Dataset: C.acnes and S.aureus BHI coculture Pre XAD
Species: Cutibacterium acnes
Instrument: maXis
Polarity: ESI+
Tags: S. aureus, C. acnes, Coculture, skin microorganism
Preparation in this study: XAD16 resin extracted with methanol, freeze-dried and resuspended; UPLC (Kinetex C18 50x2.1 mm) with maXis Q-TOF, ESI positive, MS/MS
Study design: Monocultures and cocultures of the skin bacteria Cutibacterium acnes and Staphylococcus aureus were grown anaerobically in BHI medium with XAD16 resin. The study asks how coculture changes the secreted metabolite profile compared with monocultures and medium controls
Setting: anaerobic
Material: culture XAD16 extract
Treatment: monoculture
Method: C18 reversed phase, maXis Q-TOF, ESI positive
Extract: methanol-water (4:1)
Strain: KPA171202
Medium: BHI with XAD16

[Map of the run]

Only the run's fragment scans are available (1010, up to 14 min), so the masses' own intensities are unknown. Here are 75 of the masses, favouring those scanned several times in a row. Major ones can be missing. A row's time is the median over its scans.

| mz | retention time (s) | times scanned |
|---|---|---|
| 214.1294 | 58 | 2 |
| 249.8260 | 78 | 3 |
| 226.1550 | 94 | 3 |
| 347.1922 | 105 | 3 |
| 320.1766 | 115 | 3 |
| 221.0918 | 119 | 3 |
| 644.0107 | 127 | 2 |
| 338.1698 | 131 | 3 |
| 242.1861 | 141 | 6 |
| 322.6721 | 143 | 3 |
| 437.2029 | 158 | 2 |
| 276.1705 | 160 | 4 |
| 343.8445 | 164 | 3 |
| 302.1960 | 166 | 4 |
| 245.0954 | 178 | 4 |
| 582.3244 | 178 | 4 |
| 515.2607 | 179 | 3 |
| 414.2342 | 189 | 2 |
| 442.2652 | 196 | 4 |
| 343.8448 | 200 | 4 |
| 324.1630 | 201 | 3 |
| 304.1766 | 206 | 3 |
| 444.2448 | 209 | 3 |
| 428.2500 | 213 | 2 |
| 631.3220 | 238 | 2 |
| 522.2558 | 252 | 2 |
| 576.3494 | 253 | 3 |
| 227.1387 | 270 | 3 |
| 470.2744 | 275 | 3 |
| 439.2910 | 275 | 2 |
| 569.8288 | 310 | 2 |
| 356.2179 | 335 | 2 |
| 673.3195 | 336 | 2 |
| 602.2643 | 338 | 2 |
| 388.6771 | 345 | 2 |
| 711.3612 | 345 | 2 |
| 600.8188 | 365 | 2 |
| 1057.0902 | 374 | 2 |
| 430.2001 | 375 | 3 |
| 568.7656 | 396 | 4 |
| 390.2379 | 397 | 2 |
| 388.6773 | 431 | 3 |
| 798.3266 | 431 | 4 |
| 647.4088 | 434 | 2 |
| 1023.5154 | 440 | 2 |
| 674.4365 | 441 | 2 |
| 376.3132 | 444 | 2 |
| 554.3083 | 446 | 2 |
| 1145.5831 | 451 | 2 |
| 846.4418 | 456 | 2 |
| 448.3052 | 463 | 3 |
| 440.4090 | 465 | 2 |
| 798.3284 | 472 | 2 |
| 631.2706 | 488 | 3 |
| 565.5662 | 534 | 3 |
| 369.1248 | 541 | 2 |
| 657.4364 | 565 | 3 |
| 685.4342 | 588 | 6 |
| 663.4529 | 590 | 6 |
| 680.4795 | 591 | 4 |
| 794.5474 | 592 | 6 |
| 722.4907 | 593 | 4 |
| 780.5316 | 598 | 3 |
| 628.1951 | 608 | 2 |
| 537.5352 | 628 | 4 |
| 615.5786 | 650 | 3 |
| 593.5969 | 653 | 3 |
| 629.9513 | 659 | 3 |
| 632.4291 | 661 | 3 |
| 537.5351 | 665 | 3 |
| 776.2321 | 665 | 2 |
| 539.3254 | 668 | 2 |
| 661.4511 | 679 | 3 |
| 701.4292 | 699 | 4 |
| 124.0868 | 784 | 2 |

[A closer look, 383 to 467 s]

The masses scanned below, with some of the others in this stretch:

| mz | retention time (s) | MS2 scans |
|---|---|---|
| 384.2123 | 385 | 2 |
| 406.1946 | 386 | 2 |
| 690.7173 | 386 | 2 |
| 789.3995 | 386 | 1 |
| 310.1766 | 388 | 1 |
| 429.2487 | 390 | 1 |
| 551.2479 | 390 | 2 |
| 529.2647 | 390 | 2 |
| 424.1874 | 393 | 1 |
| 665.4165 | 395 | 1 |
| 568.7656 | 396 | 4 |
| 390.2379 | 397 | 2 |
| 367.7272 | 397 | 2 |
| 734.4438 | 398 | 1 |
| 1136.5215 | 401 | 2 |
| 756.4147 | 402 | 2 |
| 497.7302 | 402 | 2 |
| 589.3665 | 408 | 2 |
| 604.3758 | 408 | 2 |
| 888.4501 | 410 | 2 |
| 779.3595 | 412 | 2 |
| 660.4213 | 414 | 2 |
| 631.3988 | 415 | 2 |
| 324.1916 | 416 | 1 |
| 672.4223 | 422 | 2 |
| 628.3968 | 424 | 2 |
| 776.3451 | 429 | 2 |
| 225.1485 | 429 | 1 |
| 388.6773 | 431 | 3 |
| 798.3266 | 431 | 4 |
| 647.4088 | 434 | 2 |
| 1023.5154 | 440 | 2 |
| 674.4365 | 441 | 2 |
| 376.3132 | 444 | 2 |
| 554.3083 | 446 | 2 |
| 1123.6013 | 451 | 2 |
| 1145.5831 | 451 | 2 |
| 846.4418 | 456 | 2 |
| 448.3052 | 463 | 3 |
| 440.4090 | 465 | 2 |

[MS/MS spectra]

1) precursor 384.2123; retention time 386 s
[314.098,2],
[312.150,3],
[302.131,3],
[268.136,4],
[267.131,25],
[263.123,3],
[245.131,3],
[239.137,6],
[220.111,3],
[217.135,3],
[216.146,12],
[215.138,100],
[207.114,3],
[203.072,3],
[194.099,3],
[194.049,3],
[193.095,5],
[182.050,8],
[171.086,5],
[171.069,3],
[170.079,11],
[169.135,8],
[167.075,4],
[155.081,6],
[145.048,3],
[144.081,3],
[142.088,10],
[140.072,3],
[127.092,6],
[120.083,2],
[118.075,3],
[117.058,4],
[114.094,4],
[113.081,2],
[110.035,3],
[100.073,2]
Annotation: Likely formula C18H29N3O6 ([M+H]+, ion C18H30N3O6+). A better scan would help confirm this. Confidence 0.90.
Annotated peaks:
155.081 C7H11N2O2+
215.138 C10H19N2O3+

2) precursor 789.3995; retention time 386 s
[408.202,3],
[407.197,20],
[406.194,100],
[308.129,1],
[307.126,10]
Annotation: Comes out with scan 1, and together they fit one molecule, C18H29N3O6, as [M+H]+ there and [2M+Na]+ here. That would make the ion C36H58N6NaO12+.
Annotated peaks:
406.194 C18H29N3NaO6+

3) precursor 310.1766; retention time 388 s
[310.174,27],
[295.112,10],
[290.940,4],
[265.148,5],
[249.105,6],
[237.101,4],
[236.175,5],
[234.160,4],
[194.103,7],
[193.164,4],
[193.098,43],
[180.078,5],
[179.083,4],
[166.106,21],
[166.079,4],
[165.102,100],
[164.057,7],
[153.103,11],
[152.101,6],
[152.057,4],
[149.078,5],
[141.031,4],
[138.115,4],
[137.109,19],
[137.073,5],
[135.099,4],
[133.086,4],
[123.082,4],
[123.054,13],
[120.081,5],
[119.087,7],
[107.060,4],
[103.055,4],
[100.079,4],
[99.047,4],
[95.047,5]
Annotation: Likely formula C15H23N3O4 ([M+H]+, ion C15H24N3O4+). A better scan would help confirm this. Confidence 0.77.
Candidates for C15H25N3O5 [M+H-H2O]+, with the chance of each:
Zelquistinel, CC(O)C(C(N)=O)N1CC2(CCCN2C(=O)OC(C)(C)C)C1=O 0.11
none of these 0.89
Annotated peaks:
107.060 C6H7N2+
120.081 C8H10N+
165.102 C9H13N2O+
193.098 C10H13N2O2+
234.160 C13H20N3O+
236.175 C13H22N3O+
310.174 precursor

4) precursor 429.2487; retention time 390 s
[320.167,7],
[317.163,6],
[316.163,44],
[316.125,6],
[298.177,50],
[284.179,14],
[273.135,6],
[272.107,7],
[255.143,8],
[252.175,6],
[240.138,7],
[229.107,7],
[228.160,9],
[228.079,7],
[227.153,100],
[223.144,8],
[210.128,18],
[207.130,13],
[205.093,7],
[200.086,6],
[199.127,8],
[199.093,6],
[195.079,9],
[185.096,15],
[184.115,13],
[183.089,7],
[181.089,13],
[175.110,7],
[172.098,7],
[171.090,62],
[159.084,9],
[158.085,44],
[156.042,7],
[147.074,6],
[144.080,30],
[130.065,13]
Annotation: Likely formula C23H32N4O4 ([M+H]+, ion C23H33N4O4+). Confidence 0.76.
Annotated peaks:
130.065 C9H8N+
144.080 C10H10N+
181.089 C13H11N+•
185.096 C13H13O+
205.093 C6H13N4O4+
210.128 C15H16N+
223.144 C12H19N2O2+
227.153 C15H19N2+
240.138 C16H18NO+
252.175 C18H22N+
298.177 C17H22N4O+•

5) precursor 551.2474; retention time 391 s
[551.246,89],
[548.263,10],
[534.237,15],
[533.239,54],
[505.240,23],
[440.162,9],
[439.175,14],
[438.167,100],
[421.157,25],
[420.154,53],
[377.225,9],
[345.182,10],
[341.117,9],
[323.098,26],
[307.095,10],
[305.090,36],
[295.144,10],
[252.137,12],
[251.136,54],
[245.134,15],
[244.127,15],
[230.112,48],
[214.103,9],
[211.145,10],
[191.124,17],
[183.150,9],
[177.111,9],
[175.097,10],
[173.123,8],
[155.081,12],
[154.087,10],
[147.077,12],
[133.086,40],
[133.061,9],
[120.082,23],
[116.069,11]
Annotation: By mass alone: 155.081 C7H11N2O2+, 154.087 C8H12NO2+, 133.086 C6H13O3+. Possible markers: 133.086 (polyethylene glycol unit).

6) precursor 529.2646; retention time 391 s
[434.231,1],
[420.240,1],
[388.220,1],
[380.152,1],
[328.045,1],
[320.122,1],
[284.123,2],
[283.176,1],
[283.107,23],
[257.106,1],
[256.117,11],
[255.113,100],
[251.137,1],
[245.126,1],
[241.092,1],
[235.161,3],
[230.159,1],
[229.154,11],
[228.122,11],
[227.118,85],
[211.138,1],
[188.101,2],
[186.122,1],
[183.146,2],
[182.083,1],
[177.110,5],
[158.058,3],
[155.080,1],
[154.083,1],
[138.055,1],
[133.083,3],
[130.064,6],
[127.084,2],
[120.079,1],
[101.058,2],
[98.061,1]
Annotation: Best ion formula, uncertain: C27H37N4O7+. Another ion of the same compound would help confirm this. Confidence 0.88.
Annotated peaks:
227.118 C14H15N2O+
229.154 C11H21N2O3+
255.113 C15H15N2O2+
283.107 C16H15N2O3+

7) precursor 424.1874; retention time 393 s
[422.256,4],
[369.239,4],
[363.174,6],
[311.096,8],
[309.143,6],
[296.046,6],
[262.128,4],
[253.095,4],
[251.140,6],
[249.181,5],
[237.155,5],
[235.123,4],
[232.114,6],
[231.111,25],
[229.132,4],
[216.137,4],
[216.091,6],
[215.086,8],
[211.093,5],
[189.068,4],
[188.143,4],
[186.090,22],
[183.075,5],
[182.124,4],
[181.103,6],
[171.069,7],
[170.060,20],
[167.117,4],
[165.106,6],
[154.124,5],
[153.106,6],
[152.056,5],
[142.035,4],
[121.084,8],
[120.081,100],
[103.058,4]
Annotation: Likely formula C23H25N3O5 ([M+H]+, ion C23H26N3O5+). A better scan would help confirm this. Confidence 0.75.
Annotated peaks:
120.081 C8H10N+
152.056 C4H10NO5+
167.117 C9H15N2O+
170.060 C11H8NO+
188.143 C13H18N+
215.086 C17H11+
216.137 C14H18NO+
235.123 C16H15N2+

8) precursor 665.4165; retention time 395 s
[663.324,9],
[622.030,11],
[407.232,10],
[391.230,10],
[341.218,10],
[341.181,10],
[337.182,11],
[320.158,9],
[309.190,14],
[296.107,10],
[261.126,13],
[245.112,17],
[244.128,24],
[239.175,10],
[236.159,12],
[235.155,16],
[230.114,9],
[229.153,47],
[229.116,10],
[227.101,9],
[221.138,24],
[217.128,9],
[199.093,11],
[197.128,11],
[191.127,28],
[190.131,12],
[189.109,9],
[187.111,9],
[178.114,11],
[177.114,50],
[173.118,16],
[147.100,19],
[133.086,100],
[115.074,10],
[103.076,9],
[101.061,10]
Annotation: By mass alone: 133.086 C6H13O3+, 103.076 C5H11O2+. Possible markers: 133.086 (polyethylene glycol unit).

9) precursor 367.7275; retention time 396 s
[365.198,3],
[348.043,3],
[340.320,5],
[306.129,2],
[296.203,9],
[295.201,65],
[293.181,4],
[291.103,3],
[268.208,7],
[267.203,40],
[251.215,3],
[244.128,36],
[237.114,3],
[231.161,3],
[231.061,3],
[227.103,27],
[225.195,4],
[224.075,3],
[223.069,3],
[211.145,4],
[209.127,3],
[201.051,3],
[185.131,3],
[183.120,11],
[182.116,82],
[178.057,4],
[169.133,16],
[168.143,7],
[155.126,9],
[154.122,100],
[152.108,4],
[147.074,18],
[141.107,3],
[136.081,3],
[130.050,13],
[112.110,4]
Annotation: By mass alone: 154.122 C9H16NO+, 130.050 C5H8NO3+.

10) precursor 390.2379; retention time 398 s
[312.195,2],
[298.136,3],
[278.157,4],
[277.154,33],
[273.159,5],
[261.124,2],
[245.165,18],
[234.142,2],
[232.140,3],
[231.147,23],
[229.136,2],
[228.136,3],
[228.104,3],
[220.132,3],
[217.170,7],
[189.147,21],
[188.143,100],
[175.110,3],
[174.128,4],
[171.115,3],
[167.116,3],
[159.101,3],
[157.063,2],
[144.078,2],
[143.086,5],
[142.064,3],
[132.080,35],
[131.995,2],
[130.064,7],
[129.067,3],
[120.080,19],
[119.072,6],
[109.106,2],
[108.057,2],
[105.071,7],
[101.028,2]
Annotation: Best ion formula, uncertain: C21H32N3O4+. Confidence 0.78.
Annotated peaks:
130.064 C9H8N+
132.080 C9H10N+
143.086 C11H11+
188.143 C13H18N+
217.170 C14H21N2+
245.165 C15H21N2O+
273.159 C16H21N2O2+
277.154 C15H21N2O3+

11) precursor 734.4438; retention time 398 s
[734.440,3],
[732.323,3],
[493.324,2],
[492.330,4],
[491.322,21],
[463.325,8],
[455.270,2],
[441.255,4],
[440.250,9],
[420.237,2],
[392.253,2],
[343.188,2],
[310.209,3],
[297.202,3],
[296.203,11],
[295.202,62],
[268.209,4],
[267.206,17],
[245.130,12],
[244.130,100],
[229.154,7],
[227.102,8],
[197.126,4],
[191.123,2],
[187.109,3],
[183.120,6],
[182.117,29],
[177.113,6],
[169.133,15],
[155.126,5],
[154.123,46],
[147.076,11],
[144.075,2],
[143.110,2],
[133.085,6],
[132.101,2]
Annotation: Likely formula C36H59N7O9 ([M+H]+, ion C36H60N7O9+). Confidence 0.77.
Annotated peaks:
147.076 C5H11N2O3+
154.123 C9H16NO+
169.133 C9H17N2O+
182.117 C10H16NO2+
227.102 C10H15N2O4+
229.154 C11H21N2O3+
267.206 C15H27N2O2+
295.202 C16H27N2O3+
440.250 C20H34N5O6+
463.325 C24H47O8+
734.440 precursor

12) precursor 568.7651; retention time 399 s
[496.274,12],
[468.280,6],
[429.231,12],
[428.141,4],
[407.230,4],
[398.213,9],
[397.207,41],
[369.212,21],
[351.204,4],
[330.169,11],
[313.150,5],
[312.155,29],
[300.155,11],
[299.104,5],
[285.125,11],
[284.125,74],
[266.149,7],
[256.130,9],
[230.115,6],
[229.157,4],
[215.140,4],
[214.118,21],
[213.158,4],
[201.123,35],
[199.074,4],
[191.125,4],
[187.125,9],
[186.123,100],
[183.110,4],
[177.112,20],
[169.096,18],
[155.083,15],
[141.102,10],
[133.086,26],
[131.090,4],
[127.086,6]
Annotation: By mass alone: 141.102 C7H13N2O+, 133.086 C6H13O3+. Possible markers: 133.086 (polyethylene glycol unit).

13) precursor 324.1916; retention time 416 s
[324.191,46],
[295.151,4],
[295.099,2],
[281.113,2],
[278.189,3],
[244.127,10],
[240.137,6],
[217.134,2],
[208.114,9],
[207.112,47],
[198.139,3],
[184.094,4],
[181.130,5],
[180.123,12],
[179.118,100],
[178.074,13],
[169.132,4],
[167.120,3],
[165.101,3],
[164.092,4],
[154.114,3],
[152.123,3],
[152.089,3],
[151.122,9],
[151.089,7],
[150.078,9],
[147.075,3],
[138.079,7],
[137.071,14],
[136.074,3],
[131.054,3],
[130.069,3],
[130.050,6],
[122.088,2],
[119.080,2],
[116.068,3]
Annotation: Likely formula C16H25N3O4 ([M+H]+, ion C16H26N3O4+). Confidence 0.95. Likely class: Carboxylic acids and derivatives.
Annotated peaks:
130.050 C5H8NO3+
137.071 C7H9N2O+
151.122 C9H15N2+
164.092 C6H14NO4+
178.074 C9H10N2O2+•
179.118 C10H15N2O+
207.112 C11H15N2O2+
324.191 precursor

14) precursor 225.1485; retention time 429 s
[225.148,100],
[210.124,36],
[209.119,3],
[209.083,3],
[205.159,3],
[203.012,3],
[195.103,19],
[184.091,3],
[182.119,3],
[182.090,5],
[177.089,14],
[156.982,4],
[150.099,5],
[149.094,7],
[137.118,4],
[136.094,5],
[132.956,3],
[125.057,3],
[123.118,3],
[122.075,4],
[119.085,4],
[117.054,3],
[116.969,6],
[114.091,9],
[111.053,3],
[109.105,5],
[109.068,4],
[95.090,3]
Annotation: Best ion formula, uncertain: C13H21O3+.

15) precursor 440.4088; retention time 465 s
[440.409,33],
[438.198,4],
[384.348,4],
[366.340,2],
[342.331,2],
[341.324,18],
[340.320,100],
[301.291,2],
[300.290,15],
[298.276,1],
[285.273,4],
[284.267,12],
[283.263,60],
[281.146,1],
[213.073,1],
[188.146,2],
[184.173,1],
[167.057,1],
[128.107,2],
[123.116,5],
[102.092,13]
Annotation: Likely formula C27H53NO3 ([M+H]+, ion C27H54NO3+). Confidence 0.93.
Candidates for C27H53NO3 [M+H]+, with the chance of each:
CCCCCCCCCCCCCCCC(=O)OCCN1C(C)(C)CC(O)CC1(C)C (in silico) 0.20
none of these 0.80
Annotated peaks:
102.092 C5H12NO+
123.116 C9H15+
283.263 C18H35O2+
300.290 C18H38NO2+
340.320 C21H42NO2+
440.409 precursor

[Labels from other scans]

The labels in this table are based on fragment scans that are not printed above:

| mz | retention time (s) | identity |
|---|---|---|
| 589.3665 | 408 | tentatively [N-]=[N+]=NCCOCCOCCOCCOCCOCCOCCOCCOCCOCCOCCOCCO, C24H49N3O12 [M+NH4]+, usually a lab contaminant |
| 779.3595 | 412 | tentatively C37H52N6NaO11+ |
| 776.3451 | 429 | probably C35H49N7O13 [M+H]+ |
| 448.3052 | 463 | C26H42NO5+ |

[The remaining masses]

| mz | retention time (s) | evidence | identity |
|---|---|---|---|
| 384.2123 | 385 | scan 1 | probably C18H29N3O6 [M+H]+ |
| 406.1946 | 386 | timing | probably [M+Na]+ of the molecule that gives 384.2123 (C18H29N3O6) |
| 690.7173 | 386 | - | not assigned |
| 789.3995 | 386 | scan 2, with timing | probably [2M+Na]+ of the molecule that gives 384.2123 (C18H29N3O6) |
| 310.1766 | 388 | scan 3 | probably C15H23N3O4 [M+H]+ |
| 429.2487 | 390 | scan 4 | probably C23H32N4O4 [M+H]+ |
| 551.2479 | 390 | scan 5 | not assigned |
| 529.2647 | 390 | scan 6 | tentatively C27H37N4O7+ |
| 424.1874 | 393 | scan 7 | probably C23H25N3O5 [M+H]+ |
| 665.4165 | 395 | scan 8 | not assigned |
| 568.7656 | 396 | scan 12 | not assigned |
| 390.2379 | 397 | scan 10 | tentatively C21H32N3O4+ |
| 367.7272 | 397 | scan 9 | not assigned |
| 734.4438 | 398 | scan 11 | probably C36H59N7O9 [M+H]+ |
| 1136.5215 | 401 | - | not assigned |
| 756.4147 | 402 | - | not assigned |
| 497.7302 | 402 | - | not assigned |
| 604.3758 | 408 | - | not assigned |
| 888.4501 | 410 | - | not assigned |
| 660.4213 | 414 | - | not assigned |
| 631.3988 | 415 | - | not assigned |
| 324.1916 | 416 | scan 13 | probably C16H25N3O4 [M+H]+ |
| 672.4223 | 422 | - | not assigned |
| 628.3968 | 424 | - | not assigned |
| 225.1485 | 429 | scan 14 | tentatively C13H21O3+ |
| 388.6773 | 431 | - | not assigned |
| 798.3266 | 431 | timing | probably [M+Na]+ of the molecule that gives 776.3451 (C35H49N7O13) |
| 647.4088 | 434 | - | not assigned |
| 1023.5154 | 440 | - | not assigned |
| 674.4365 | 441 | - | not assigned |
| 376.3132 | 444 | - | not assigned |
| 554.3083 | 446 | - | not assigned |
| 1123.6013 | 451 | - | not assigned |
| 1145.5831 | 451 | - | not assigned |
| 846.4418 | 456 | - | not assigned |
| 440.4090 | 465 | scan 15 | probably C27H53NO3 [M+H]+ |

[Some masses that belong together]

- At 385 s, 3 masses probably come from one molecule, C18H29N3O6: 384.2123 [M+H]+, 406.1946 [M+Na]+ and 789.3995 [2M+Na]+.
- At 429 s, 2 masses probably come from one molecule, C35H49N7O13: 776.3451 [M+H]+ and 798.3266 [M+Na]+.